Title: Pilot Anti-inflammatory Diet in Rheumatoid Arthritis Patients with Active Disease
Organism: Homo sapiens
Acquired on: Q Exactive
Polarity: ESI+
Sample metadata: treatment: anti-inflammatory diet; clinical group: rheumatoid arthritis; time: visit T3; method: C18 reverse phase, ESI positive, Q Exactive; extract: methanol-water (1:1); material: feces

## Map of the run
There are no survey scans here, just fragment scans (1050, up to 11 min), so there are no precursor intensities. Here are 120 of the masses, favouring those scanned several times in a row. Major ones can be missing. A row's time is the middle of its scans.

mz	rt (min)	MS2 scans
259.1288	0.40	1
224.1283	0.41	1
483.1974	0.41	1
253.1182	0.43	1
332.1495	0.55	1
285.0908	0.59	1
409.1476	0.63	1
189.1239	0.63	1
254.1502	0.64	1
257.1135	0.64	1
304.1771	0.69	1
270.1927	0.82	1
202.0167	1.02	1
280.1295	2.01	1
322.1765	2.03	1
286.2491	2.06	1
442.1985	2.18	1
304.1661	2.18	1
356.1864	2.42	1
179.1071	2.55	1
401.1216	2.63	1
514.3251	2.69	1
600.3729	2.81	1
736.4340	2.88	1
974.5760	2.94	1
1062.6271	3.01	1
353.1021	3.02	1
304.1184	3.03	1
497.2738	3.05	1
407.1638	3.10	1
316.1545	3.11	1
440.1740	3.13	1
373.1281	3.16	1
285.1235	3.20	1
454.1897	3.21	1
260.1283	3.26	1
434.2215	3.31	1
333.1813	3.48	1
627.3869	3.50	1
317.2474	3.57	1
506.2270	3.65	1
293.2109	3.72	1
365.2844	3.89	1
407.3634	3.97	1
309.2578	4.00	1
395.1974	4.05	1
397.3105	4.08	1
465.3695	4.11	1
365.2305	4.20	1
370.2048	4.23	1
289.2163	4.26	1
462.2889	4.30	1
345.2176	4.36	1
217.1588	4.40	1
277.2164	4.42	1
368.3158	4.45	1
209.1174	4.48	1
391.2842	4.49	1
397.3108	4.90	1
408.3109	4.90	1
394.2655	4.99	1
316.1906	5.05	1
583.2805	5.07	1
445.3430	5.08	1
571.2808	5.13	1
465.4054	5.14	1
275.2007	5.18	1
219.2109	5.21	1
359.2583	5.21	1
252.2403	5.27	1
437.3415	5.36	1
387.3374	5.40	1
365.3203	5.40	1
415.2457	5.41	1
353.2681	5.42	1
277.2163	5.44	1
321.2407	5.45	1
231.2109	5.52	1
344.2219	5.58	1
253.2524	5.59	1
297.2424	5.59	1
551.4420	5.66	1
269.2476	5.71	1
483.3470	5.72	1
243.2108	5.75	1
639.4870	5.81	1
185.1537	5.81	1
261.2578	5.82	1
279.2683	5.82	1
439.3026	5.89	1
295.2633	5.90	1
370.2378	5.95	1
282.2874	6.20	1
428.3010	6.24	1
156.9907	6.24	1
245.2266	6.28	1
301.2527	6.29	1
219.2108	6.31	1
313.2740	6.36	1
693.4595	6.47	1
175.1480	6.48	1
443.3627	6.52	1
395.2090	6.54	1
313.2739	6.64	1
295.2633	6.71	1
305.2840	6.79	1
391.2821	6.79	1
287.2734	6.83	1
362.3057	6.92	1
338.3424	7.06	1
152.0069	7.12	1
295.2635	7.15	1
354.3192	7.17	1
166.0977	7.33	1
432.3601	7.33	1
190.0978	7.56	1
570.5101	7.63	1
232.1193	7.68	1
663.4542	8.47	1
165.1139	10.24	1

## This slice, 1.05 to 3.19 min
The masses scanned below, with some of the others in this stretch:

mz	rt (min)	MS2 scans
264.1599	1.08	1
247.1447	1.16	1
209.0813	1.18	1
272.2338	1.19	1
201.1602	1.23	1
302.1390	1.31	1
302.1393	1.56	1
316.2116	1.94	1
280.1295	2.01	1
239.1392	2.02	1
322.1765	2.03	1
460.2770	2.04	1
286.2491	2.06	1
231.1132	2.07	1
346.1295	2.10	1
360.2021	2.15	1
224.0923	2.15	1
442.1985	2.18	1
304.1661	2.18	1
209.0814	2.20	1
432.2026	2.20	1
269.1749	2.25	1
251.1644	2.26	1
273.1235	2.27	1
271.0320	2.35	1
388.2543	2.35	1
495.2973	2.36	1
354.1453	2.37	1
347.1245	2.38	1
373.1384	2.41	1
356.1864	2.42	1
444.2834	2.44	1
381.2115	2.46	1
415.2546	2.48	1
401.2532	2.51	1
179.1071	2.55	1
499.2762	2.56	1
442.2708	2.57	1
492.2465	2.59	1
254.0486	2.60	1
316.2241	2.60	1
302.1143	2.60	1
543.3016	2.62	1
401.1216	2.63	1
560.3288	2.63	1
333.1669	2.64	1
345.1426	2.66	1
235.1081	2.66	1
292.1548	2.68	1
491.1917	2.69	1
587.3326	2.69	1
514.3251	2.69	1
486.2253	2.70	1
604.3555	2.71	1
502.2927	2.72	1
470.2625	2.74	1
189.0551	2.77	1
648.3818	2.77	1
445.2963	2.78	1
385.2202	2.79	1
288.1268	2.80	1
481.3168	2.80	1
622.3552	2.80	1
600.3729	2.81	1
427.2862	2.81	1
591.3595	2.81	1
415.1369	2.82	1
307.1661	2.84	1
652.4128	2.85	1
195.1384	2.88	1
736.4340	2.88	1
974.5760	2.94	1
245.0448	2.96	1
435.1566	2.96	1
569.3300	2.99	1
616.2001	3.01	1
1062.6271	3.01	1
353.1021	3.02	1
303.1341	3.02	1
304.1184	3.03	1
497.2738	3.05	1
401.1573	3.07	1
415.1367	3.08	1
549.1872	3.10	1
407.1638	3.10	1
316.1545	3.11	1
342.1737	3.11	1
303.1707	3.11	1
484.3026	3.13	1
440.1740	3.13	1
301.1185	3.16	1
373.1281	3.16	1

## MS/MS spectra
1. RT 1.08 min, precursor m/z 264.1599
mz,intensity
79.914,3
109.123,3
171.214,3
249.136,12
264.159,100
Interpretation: Tentative composition C15H22NO3+.

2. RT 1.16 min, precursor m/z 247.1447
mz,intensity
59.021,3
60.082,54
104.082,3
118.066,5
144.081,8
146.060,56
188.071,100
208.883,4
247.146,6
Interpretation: Hypaphorine, C14H18N2O2, [M+H]+, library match (level 2). SMILES C[N+](C)(C)C(Cc1c[nH]c2ccccc12)C(=O)[O-].
Peaks:
- 247.146 C14H19N2O2+ (precursor)
- 188.071 C11H10NO2+ loss of C3H9N
- 146.060 C9H8NO+
- 144.081 C10H10N+
- 118.066 C8H8N+ (*c1c[nH]c2ccccc12)
- 60.082 C3H10N+ protonated trimethylamine

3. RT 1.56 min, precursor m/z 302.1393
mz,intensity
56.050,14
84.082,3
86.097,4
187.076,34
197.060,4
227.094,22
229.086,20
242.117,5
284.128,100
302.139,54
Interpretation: Likely formula C17H19NO4 ([M+H]+, ion C17H20NO4+). Estimated probability 1.00. Class: Phenanthrenes and derivatives.
Peaks:
- 302.139 C17H20NO4+ (precursor)
- 284.128 C17H18NO3+ loss of H2O
- 229.086 C14H13O3+ loss of C3H7NO
- 227.094 C14H13NO2+•
- 197.060 C13H9O2+
- 187.076 C12H11O2+
- 56.050 C3H6N+
Ranked candidates for C17H19NO4 [M+H]+:
- Noroxycodone, COc1ccc2c3c1OC1C(=O)CCC4(O)C(C2)NCCC314 (42%)
- Oxymorphone, CN1CCC23c4c5ccc(O)c4OC2C(=O)CCC3(O)C1C5 (9%)
- COc1ccc2c3c1OC1C(=O)CCC4C(NCCC314)C2O (8%)
- COc1ccc2c3c1OC1C(O)CCC4(O)C5N(C)C25CC314 (6%)
- CC1CC(=O)C2Oc3c(O)ccc4c3C23CCNC(C4)C13O (5%)
- not listed (30%)

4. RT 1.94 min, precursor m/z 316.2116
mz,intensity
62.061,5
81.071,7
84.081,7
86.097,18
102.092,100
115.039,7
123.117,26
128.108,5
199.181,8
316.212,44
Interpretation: Likely formula C16H29NO5 ([M+H]+, ion C16H30NO5+). Estimated probability 0.96. Class: Fatty Acyls.
Peaks:
- 316.212 C16H30NO5+ (precursor)
- 128.108 C7H14NO+
- 123.117 C9H15+
- 115.039 C5H7O3+
- 102.092 C5H12NO+
- 86.097 C5H12N+
- 84.081 C5H10N+
- 81.071 C6H9+
- 62.061 C2H8NO+
Ranked candidates for C16H29NO5 [M+H]+:
- COC(=O)CCC(=O)OCCN1C(C)(C)CC(O)CC1(C)C (10%)
- CC1(C)CC(OC(=O)CCCC(=O)O)CC(C)(C)N1CCO (in silico) (4%)
- COC(=O)CCC(=O)OC1CC(C)(C)N(CCO)C(C)(C)C1 (in silico) (4%)
- not listed (82%)

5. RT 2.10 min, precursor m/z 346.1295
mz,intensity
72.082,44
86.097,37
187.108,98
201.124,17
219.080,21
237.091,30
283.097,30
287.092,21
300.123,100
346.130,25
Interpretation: By mass alone: 86.097 C5H12N+, 72.082 C4H10N+. Possible markers: 86.097 (leucine or isoleucine immonium).

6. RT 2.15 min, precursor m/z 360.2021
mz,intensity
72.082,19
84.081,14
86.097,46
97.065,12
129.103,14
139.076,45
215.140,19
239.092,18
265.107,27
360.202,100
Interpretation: Ranked ion formulas (unconfirmed): C17H30NO7+, score 0.71. If C17H30NO7+: peaks explained: 265.107 C14H17O5+, 139.076 C8H11O2+, 97.065 C6H9O+.

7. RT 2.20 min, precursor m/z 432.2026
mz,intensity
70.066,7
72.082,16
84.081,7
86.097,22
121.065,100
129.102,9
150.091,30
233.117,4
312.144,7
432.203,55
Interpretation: Tentative composition C23H30NO7+. Estimated probability 0.65.
Peaks:
- 432.203 C23H30NO7+ (precursor)
- 312.144 C15H22NO6+
- 233.117 C14H17O3+
- 150.091 C9H12NO+
- 121.065 C8H9O+
- 86.097 C5H12N+
- 84.081 C5H10N+
- 72.082 C4H10N+
- 70.066 C4H8N+

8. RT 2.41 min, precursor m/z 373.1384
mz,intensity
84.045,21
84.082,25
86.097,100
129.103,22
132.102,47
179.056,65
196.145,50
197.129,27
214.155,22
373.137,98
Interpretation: By mass alone: 132.102 C6H14NO2+, 129.103 C6H13N2O+, 86.097 C5H12N+, 84.082 C5H10N+, 84.045 C4H6NO+. Possible markers: 86.097 (leucine or isoleucine immonium), 84.082 (lysine or pipecolate immonium), 84.045 (glutamate or glutamine fragment).

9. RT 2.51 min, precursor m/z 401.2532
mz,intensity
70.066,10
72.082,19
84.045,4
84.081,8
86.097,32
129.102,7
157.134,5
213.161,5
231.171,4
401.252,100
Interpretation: By mass alone: 157.134 C8H17N2O+, 129.102 C6H13N2O+, 86.097 C5H12N+, 84.081 C5H10N+, 84.045 C4H6NO+, 72.082 C4H10N+, 70.066 C4H8N+. Possible markers: 86.097 (leucine or isoleucine immonium), 84.081 (lysine or pipecolate immonium), 70.066 (proline immonium).

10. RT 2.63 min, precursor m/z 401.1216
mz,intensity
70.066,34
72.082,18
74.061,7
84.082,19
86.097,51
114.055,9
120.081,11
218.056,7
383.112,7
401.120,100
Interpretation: Precursor loses H2O to 383.112. By mass alone: 120.081 C8H10N+, 114.055 C5H8NO2+, 86.097 C5H12N+, 84.082 C5H10N+, 74.061 C3H8NO+, 72.082 C4H10N+, 70.066 C4H8N+. Possible markers: 120.081 (phenylalanine immonium), 86.097 (leucine or isoleucine immonium), 84.082 (lysine or pipecolate immonium).

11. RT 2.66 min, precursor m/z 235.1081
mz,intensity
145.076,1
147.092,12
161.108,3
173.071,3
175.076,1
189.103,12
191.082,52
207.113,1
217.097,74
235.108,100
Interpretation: [M+H]+ of C12H14N2O3; best candidate, uncertain: 4-(2-hydroxyethyl)-6,7-dimethyl-1H-quinoxaline-2,3-dione, Cc1cc2[nH]c(=O)c(=O)n(CCO)c2cc1C. Estimated probability 0.56.
Peaks:
- 235.108 C12H15N2O3+ (precursor)
- 217.097 C12H13N2O2+ loss of H2O
- 191.082 C10H11N2O2+ loss of C2H4O
- 189.103 C11H13N2O+ loss of CH2O2
- 173.071 C10H9N2O+ loss of C2H6O2
- 161.108 C10H13N2+ loss of C2H2O3
- 147.092 C9H11N2+ loss of C3H4O3
Ranked candidates for C12H14N2O3 [M+H]+:
- 4-(2-hydroxyethyl)-6,7-dimethyl-1H-quinoxaline-2,3-dione, Cc1cc2[nH]c(=O)c(=O)n(CCO)c2cc1C (56%)
- not listed (44%)

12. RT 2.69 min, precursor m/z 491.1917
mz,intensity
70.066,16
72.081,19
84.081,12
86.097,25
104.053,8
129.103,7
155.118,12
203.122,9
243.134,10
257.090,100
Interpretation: Appears at about the same time as scan 11, and the two masses fit one molecule, C12H14N2O3, as [M+H]+ there and [2M+Na]+ here. So this ion is probably C24H28N4NaO6+.
Peaks:
- 243.134 C11H19N2O4+
- 155.118 C8H15N2O+
- 129.103 C6H13N2O+
- 86.097 C5H12N+
- 84.081 C5H10N+
- 72.081 C4H10N+
- 70.066 C4H8N+

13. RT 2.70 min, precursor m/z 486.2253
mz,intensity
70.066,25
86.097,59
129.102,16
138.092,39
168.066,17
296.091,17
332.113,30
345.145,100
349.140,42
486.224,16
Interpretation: Tentative composition C25H32N3O7+. Estimated probability 0.53.
Peaks:
- 486.224 C25H32N3O7+ (precursor)
- 349.140 C17H21N2O6+
- 345.145 C18H21N2O5+
- 332.113 C17H18NO6+
- 168.066 C8H10NO3+
- 138.092 C8H12NO+
- 129.102 C6H13N2O+
- 86.097 C5H12N+
- 70.066 C4H8N+

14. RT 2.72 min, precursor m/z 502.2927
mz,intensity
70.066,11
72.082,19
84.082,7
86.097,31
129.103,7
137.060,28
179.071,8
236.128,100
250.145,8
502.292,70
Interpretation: Likely formula C27H39N3O6 ([M+H]+, ion C27H40N3O6+). Estimated probability 0.94.
Peaks:
- 502.292 C27H40N3O6+ (precursor)
- 250.145 C14H20NO3+
- 236.128 C13H18NO3+
- 179.071 C10H11O3+
- 137.060 C8H9O2+
- 129.103 C6H13N2O+
- 86.097 C5H12N+
- 84.082 C5H10N+
- 72.082 C4H10N+
- 70.066 C4H8N+
Ranked candidates for C27H39N3O6 [M+H]+:
- COc1cc(CCC(=O)NCCCCNCCCNC(=O)CCc2ccc(O)c(OC)c2)ccc1O (in silico) (16%)
- COc1ccc(CCC(=O)NCCCCNCCCNC(=O)CCc2ccc(OC)c(O)c2)cc1O (in silico) (3%)
- not listed (81%)

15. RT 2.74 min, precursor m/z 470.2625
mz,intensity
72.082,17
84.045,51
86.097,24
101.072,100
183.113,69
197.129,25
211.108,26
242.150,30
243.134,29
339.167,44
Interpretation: Likely formula C21H35N5O7 ([M+H]+, ion C21H36N5O7+). Estimated probability 0.96. Class: Polypeptides.
Peaks:
- 339.167 C15H23N4O5+
- 243.134 C11H19N2O4+
- 242.150 C11H20N3O3+
- 211.108 C10H15N2O3+
- 197.129 C10H17N2O2+
- 183.113 C9H15N2O2+
- 101.072 C4H9N2O+
- 86.097 C5H12N+
- 84.045 C4H6NO+
- 72.082 C4H10N+

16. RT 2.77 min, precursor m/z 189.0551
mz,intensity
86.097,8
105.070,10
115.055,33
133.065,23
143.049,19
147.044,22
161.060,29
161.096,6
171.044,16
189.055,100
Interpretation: Ion C11H9O3+; neutral C11H8O3, RDBE 8; structure open.
Peaks:
- 189.055 C11H9O3+ (precursor)
- 171.044 C11H7O2+ loss of H2O
- 161.060 C10H9O2+ loss of CO
- 147.044 C9H7O2+ loss of C2H2O
- 143.049 C10H7O+ loss of CH2O2
- 133.065 C9H9O+ loss of C2O2
- 115.055 C9H7+ loss of C2H2O3
- 105.070 C8H9+ loss of C3O3

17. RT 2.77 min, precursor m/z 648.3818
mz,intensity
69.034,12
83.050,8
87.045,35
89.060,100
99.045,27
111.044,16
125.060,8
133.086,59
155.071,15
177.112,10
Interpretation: Likely formula C28H54O15 ([M+NH4]+, ion C28H58NO15+). Estimated probability 0.96.
Peaks:
- 177.112 C8H17O4+
- 155.071 C8H11O3+
- 133.086 C6H13O3+
- 125.060 C7H9O2+
- 111.044 C6H7O2+
- 99.045 C5H7O2+
- 89.060 C4H9O2+
- 87.045 C4H7O2+
- 83.050 C5H7O+
- 69.034 C4H5O+
Ranked candidates for C28H54O15 [M+NH4]+:
- OCCOCCOCCOCCOCCOCCOC1COC2C(OCCOCCOCCOCCOCCO)COC12 (in silico) (14%)
- not listed (86%)

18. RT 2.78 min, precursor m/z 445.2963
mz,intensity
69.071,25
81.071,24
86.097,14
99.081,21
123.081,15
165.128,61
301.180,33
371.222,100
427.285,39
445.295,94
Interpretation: The ion is best explained as C27H41O5+.
Peaks:
- 445.295 C27H41O5+ (precursor)
- 427.285 C27H39O4+ loss of H2O
- 371.222 C23H31O4+ loss of C4H10O
- 301.180 C19H25O3+
- 165.128 C11H17O+
- 123.081 C8H11O+
- 99.081 C6H11O+
- 81.071 C6H9+
- 69.071 C5H9+

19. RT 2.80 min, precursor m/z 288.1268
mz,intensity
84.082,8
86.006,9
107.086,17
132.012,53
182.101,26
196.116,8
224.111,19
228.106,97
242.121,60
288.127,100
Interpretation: Likely formula C13H21NO4S ([M+H]+, ion C13H22NO4S+). Estimated probability 0.88. Class: Carboxylic acids and derivatives.
Peaks:
- 288.127 C13H22NO4S+ (precursor)
- 242.121 C12H20NO2S+ loss of CH2O2
- 228.106 C11H18NO2S+ loss of C2H4O2
- 224.111 C12H18NOS+ loss of CH2O2 + H2O
- 196.116 C11H18NS+ loss of C2H4O4
- 182.101 C10H16NS+
- 132.012 C4H6NO2S+
- 107.086 C8H11+
- 86.006 C3H4NS+
- 84.082 C5H10N+

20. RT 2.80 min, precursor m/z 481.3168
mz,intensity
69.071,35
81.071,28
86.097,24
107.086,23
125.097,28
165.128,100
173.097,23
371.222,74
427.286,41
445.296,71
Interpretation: Precursor loses 2 H2O to 445.296, 3 H2O to 427.286. By mass alone: 165.128 C11H17O+, 125.097 C8H13O+, 107.086 C8H11+, 86.097 C5H12N+, 81.071 C6H9+, 69.071 C5H9+. Possible markers: 86.097 (leucine or isoleucine immonium).

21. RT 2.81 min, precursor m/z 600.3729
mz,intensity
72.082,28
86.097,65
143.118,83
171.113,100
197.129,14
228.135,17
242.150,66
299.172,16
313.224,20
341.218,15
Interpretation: Likely formula C27H49N7O8 ([M+H]+, ion C27H50N7O8+). Estimated probability 0.92.
Peaks:
- 313.224 C15H29N4O3+
- 242.150 C11H20N3O3+
- 228.135 C10H18N3O3+
- 197.129 C10H17N2O2+
- 171.113 C8H15N2O2+
- 143.118 C7H15N2O+
- 86.097 C5H12N+
- 72.082 C4H10N+

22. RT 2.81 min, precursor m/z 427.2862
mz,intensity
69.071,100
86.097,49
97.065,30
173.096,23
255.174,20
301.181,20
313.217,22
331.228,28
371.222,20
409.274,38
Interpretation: By mass alone: 97.065 C6H9O+, 86.097 C5H12N+, 69.071 C5H9+. Possible markers: 86.097 (leucine or isoleucine immonium).

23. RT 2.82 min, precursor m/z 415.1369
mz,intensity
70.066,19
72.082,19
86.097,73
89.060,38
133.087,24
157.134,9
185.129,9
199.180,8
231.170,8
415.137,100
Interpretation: By mass alone: 133.087 C6H13O3+, 89.060 C4H9O2+, 86.097 C5H12N+, 72.082 C4H10N+, 70.066 C4H8N+. Possible markers: 133.087 (polyethylene glycol unit), 89.060 (polyethylene glycol unit), 86.097 (leucine or isoleucine immonium).

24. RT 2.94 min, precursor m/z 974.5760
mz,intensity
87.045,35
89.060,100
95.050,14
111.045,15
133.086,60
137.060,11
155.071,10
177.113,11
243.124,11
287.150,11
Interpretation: By mass alone: 155.071 C8H11O3+, 137.060 C8H9O2+, 133.086 C6H13O3+, 111.045 C6H7O2+, 95.050 C6H7O+, 89.060 C4H9O2+, 87.045 C4H7O2+. Possible markers: 133.086 (polyethylene glycol unit), 89.060 (polyethylene glycol unit).

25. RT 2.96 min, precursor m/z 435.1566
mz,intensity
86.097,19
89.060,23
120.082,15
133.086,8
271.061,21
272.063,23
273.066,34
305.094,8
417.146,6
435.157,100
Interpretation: By mass alone: 133.086 C6H13O3+, 120.082 C8H10N+, 89.060 C4H9O2+, 86.097 C5H12N+. Possible markers: 133.086 (polyethylene glycol unit), 120.082 (phenylalanine immonium), 89.060 (polyethylene glycol unit). Ranked ion formulas (unconfirmed): C24H23N2O6+, score 0.29.

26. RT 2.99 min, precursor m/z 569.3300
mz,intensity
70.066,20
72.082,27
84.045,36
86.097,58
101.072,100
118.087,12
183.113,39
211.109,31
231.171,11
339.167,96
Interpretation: Likely formula C26H44N6O8 ([M+H]+, ion C26H45N6O8+). Estimated probability 0.94. Class: Polypeptides.
Peaks:
- 339.167 C15H23N4O5+
- 231.171 C11H23N2O3+
- 211.109 C10H15N2O3+
- 183.113 C9H15N2O2+
- 118.087 C5H12NO2+
- 101.072 C4H9N2O+
- 86.097 C5H12N+
- 84.045 C4H6NO+
- 72.082 C4H10N+
- 70.066 C4H8N+
Ranked candidates for C26H44N6O8 [M+H]+:
- CCC(C)C(NC(=O)C(CCC(N)=O)NC(=O)C(NC(=O)C1CCC(=O)N1)C(C)C)C(=O)NC(C(=O)O)C(C)C (in silico) (6%)
- CC(C)CC(NC(=O)C(CCC(N)=O)NC(=O)C(NC(=O)C1CCC(=O)N1)C(C)C)C(=O)NC(C(=O)O)C(C)C (in silico) (5%)
- not listed (89%)

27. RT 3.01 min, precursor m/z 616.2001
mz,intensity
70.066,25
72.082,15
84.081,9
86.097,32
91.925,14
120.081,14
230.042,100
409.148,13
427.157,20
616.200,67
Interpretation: Tentatively CC(=CC=CCC(C)C(O)CC(=O)O)C(=O)OCC1OC(OC2(C(=O)O)CC(=O)Nc3ccccc32)C(O)C(O)C1O or a related isomer (C28H35NO13, [M+Na]+). Estimated probability 0.59.
Peaks:
- 616.200 C28H35NNaO13+ (precursor)
- 427.157 C18H28NaO10+
- 409.148 C18H26NaO9+
- 230.042 C10H9NNaO4+
- 120.081 C8H10N+
- 86.097 C5H12N+
- 84.081 C5H10N+
- 72.082 C4H10N+
- 70.066 C4H8N+

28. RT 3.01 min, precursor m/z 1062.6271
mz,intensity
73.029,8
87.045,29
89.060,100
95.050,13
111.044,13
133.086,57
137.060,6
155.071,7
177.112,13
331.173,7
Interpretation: By mass alone: 155.071 C8H11O3+, 133.086 C6H13O3+, 95.050 C6H7O+, 89.060 C4H9O2+, 87.045 C4H7O2+, 73.029 C3H5O2+. Possible markers: 133.086 (polyethylene glycol unit), 89.060 (polyethylene glycol unit).

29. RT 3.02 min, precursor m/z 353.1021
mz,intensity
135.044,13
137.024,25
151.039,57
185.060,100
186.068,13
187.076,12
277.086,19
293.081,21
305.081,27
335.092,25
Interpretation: Level 3: related to the [M+H-H2O]+ ion of Sesamin, c1cc2c(cc1C1OCC3C(c4ccc5c(c4)OCO5)OCC13)OCO2, with +O (+15.9949 Da). That gives C20H17O6+. The link is tentative.
Peaks:
- 335.092 C20H15O5+ loss of H2O
- 305.081 C19H13O4+ loss of CH4O2
- 293.081 C18H13O4+ loss of C2H4O2
- 277.086 C18H13O3+ loss of C2H4O3
- 187.076 C12H11O2+
- 185.060 C12H9O2+
- 151.039 C8H7O3+
- 135.044 C8H7O2+

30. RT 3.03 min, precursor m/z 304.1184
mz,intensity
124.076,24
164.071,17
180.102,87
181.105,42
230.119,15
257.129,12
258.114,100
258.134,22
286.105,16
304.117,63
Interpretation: Precursor loses CH2O2 to 258.114, C2H2O3 to 230.119. By mass alone: 124.076 C7H10NO+.

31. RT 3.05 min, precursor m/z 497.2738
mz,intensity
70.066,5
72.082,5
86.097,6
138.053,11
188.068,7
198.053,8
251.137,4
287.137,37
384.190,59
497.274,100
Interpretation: Likely formula C25H38N4O5 ([M+Na]+, ion C25H38N4NaO5+). Estimated probability 0.98. Class: Polypeptides.
Peaks:
- 497.274 C25H38N4NaO5+ (precursor)
- 384.190 C19H27N3NaO4+
- 251.137 C11H20N2NaO3+
- 198.053 C10H9NNaO2+
- 188.068 C9H11NNaO2+
- 138.053 C5H9NNaO2+
- 86.097 C5H12N+
- 72.082 C4H10N+
- 70.066 C4H8N+
Ranked candidates for C25H38N4O5 [M+Na]+:
- CCC(C)C(NC(=O)C1CCCN1C(=O)C(Cc1ccccc1)NC(=O)C(N)C(C)C)C(=O)O (in silico) (7%)
- CC(C)CC(NC(=O)C1CCCN1C(=O)C(Cc1ccccc1)NC(=O)C(N)C(C)C)C(=O)O (in silico) (6%)
- not listed (87%)

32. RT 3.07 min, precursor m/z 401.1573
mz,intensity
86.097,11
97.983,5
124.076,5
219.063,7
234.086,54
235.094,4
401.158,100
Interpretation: By mass alone: 86.097 C5H12N+. Possible markers: 86.097 (leucine or isoleucine immonium).

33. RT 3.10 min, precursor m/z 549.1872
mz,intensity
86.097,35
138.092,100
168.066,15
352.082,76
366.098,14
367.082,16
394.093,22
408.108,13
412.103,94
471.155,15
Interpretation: By mass alone: 168.066 C8H10NO3+, 138.092 C8H12NO+, 86.097 C5H12N+. Possible markers: 86.097 (leucine or isoleucine immonium). Ranked ion formulas (unconfirmed): C29H29N2O9+, score 0.24.

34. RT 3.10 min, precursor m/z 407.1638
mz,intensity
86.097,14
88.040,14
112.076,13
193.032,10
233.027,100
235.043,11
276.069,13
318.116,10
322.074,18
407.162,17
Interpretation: Likely formula C20H26N2O5S ([M+H]+, ion C20H27N2O5S+). Estimated probability 0.96. Class: Carboxylic acids and derivatives.
Peaks:
- 407.162 C20H27N2O5S+ (precursor)
- 322.074 C15H16NO5S+ loss of C5H11N
- 318.116 C17H20NO3S+ loss of C3H7NO2
- 276.069 C14H14NO3S+
- 235.043 C12H11O3S+
- 233.027 C12H9O3S+
- 193.032 C10H9O2S+
- 112.076 C6H10NO+
- 88.040 C3H6NO2+
- 86.097 C5H12N+

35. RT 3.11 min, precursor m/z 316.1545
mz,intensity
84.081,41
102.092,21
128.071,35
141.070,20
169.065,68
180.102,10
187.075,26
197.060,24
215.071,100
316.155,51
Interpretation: Likely formula C18H21NO4 ([M+H]+, ion C18H22NO4+). Estimated probability 0.88.
Peaks:
- 316.155 C18H22NO4+ (precursor)
- 215.071 C13H11O3+
- 197.060 C13H9O2+
- 187.075 C12H11O2+
- 180.102 C10H14NO2+
- 169.065 C12H9O+
- 141.070 C11H9+
- 128.071 C6H10NO2+
- 102.092 C5H12NO+
- 84.081 C5H10N+

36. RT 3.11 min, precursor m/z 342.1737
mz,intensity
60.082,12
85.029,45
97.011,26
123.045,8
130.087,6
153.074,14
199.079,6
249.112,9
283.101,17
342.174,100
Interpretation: Precursor loses C3H9N to 283.101. Ranked ion formulas (unconfirmed): C17H28NO4S+, score 0.84. The first would be C17H27NO4S as [M+H]+. If C17H28NO4S+: peaks explained: 283.101 C14H19O4S+, 249.112 C14H17O4+, 199.079 C10H15O2S+, 153.074 C9H13S+, 130.087 C6H12NO2+, 123.045 C7H7O2+, 97.011 C5H5S+, 85.029 C4H5O2+, 60.082 C3H10N+.

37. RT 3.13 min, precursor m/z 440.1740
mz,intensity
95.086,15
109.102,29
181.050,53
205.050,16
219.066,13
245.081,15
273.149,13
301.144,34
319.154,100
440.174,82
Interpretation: Tentative composition C21H30NO7S+. Estimated probability 0.69.
Peaks:
- 440.174 C21H30NO7S+ (precursor)
- 319.154 C18H23O5+
- 301.144 C18H21O4+
- 273.149 C17H21O3+
- 245.081 C14H13O4+
- 219.066 C12H11O4+
- 205.050 C11H9O4+
- 181.050 C9H9O4+
- 109.102 C8H13+
- 95.086 C7H11+

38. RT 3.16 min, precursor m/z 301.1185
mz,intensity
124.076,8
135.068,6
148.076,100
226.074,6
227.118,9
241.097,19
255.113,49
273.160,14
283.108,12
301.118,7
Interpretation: Likely formula C16H16N2O4 ([M+H]+, ion C16H17N2O4+). Estimated probability 0.87.
Peaks:
- 301.118 C16H17N2O4+ (precursor)
- 283.108 C16H15N2O3+ loss of H2O
- 255.113 C15H15N2O2+ loss of CH2O2
- 241.097 C14H13N2O2+ loss of C2H4O2
- 227.118 C14H15N2O+ loss of C2H2O3
- 148.076 C9H10NO+
- 124.076 C7H10NO+

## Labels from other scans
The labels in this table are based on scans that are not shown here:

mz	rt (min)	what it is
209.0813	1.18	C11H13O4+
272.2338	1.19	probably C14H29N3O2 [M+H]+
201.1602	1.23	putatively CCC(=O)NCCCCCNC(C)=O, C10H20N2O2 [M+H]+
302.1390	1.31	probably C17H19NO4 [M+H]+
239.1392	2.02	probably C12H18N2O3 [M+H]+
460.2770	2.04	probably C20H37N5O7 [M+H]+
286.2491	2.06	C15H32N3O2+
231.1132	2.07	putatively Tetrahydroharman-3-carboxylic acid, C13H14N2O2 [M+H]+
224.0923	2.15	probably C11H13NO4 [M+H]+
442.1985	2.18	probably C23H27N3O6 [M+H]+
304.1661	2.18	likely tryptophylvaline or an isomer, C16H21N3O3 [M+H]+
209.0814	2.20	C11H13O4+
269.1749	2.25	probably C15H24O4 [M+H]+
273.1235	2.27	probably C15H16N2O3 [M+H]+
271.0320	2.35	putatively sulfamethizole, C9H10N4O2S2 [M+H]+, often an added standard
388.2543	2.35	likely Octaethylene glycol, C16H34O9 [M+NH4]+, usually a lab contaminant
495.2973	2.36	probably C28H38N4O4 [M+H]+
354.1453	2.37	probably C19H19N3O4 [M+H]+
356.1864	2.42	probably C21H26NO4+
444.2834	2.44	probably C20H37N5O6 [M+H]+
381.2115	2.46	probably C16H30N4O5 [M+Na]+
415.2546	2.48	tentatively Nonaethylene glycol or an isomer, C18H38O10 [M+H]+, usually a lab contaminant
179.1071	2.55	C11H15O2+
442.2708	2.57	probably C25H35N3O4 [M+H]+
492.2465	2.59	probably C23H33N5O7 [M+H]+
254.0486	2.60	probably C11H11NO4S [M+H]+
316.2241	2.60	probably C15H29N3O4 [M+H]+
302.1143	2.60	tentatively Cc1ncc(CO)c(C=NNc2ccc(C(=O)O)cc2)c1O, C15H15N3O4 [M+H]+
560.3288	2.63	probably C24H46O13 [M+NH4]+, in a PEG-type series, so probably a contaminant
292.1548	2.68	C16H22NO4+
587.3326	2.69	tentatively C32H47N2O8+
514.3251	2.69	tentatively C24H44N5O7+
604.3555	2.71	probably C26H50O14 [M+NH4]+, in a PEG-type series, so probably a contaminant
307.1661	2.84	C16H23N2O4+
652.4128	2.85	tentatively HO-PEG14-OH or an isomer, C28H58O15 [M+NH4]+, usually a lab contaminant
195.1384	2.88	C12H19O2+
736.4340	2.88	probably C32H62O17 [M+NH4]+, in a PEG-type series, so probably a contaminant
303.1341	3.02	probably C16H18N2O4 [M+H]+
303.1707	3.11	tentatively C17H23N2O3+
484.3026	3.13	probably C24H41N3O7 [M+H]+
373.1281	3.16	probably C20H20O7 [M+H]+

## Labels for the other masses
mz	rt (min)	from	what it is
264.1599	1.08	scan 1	tentatively C15H22NO3+
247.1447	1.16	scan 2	putatively Hypaphorine, C14H18N2O2 [M+H]+
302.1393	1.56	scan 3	probably C17H19NO4 [M+H]+
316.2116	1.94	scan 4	probably C16H29NO5 [M+H]+
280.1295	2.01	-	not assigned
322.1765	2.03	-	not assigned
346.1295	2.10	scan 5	not assigned
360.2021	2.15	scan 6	not assigned
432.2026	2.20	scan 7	tentatively C23H30NO7+
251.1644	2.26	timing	probably [M+H-H2O]+ of the molecule that gives 269.1749 (C15H24O4)
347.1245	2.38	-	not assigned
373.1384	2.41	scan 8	not assigned
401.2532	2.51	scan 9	not assigned
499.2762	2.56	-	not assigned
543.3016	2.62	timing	probably [M+H]+ of the molecule that gives 560.3288 (C24H46O13), in a PEG-type series, so probably a contaminant
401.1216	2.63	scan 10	not assigned
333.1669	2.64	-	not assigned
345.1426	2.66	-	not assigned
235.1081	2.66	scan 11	tentatively 4-(2-hydroxyethyl)-6,7-dimethyl-1H-quinoxaline-2,3-dione, C12H14N2O3 [M+H]+
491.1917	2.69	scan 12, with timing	probably [2M+Na]+ of the molecule that gives 235.1081 (C12H14N2O3)
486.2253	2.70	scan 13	tentatively C25H32N3O7+
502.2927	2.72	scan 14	probably C27H39N3O6 [M+H]+
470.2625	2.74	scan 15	probably C21H35N5O7 [M+H]+
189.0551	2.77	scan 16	C11H9O3+
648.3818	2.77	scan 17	probably C28H54O15 [M+NH4]+, in a PEG-type series, so probably a contaminant
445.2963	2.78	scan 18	C27H41O5+
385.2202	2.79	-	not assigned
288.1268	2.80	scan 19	probably C13H21NO4S [M+H]+
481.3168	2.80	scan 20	not assigned
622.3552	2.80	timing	probably [M+Na]+ of the molecule that gives 600.3729 (C27H49N7O8)
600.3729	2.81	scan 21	probably C27H49N7O8 [M+H]+
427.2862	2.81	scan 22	not assigned
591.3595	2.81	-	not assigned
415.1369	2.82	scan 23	not assigned
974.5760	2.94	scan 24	not assigned
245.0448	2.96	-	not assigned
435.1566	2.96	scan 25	not assigned
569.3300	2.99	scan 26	probably C26H44N6O8 [M+H]+
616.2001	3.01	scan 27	tentatively CC(=CC=CCC(C)C(O)CC(=O)O)C(=O)OCC1OC(OC2(C(=O)O)CC(=O)Nc3ccccc32)C(O)C(O)C1O or an isomer, C28H35NO13 [M+Na]+
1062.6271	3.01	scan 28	not assigned
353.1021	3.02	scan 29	C20H17O6+
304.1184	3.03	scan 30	not assigned
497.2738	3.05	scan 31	probably C25H38N4O5 [M+Na]+
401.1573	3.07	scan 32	not assigned
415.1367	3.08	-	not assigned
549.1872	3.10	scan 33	not assigned
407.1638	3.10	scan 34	probably C20H26N2O5S [M+H]+
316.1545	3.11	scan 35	probably C18H21NO4 [M+H]+
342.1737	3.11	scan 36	not assigned
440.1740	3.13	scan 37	tentatively C21H30NO7S+
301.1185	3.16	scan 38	probably C16H16N2O4 [M+H]+

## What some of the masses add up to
- At 2.25 min, 2 masses probably come from one molecule, C15H24O4: 269.1749 [M+H]+ and 251.1644 [M+H-H2O]+.
- At 2.63 min, 2 masses probably come from one molecule, C24H46O13, in a PEG-type series, so probably a contaminant: 560.3288 [M+NH4]+ and 543.3016 [M+H]+.
- At 2.66 min, 2 masses probably come from one molecule, tentatively 4-(2-hydroxyethyl)-6,7-dimethyl-1H-quinoxaline-2,3-dione (C12H14N2O3): 235.1081 [M+H]+ and 491.1917 [2M+Na]+.
- At 2.81 min, 2 masses probably come from one molecule, C27H49N7O8: 600.3729 [M+H]+ and 622.3552 [M+Na]+.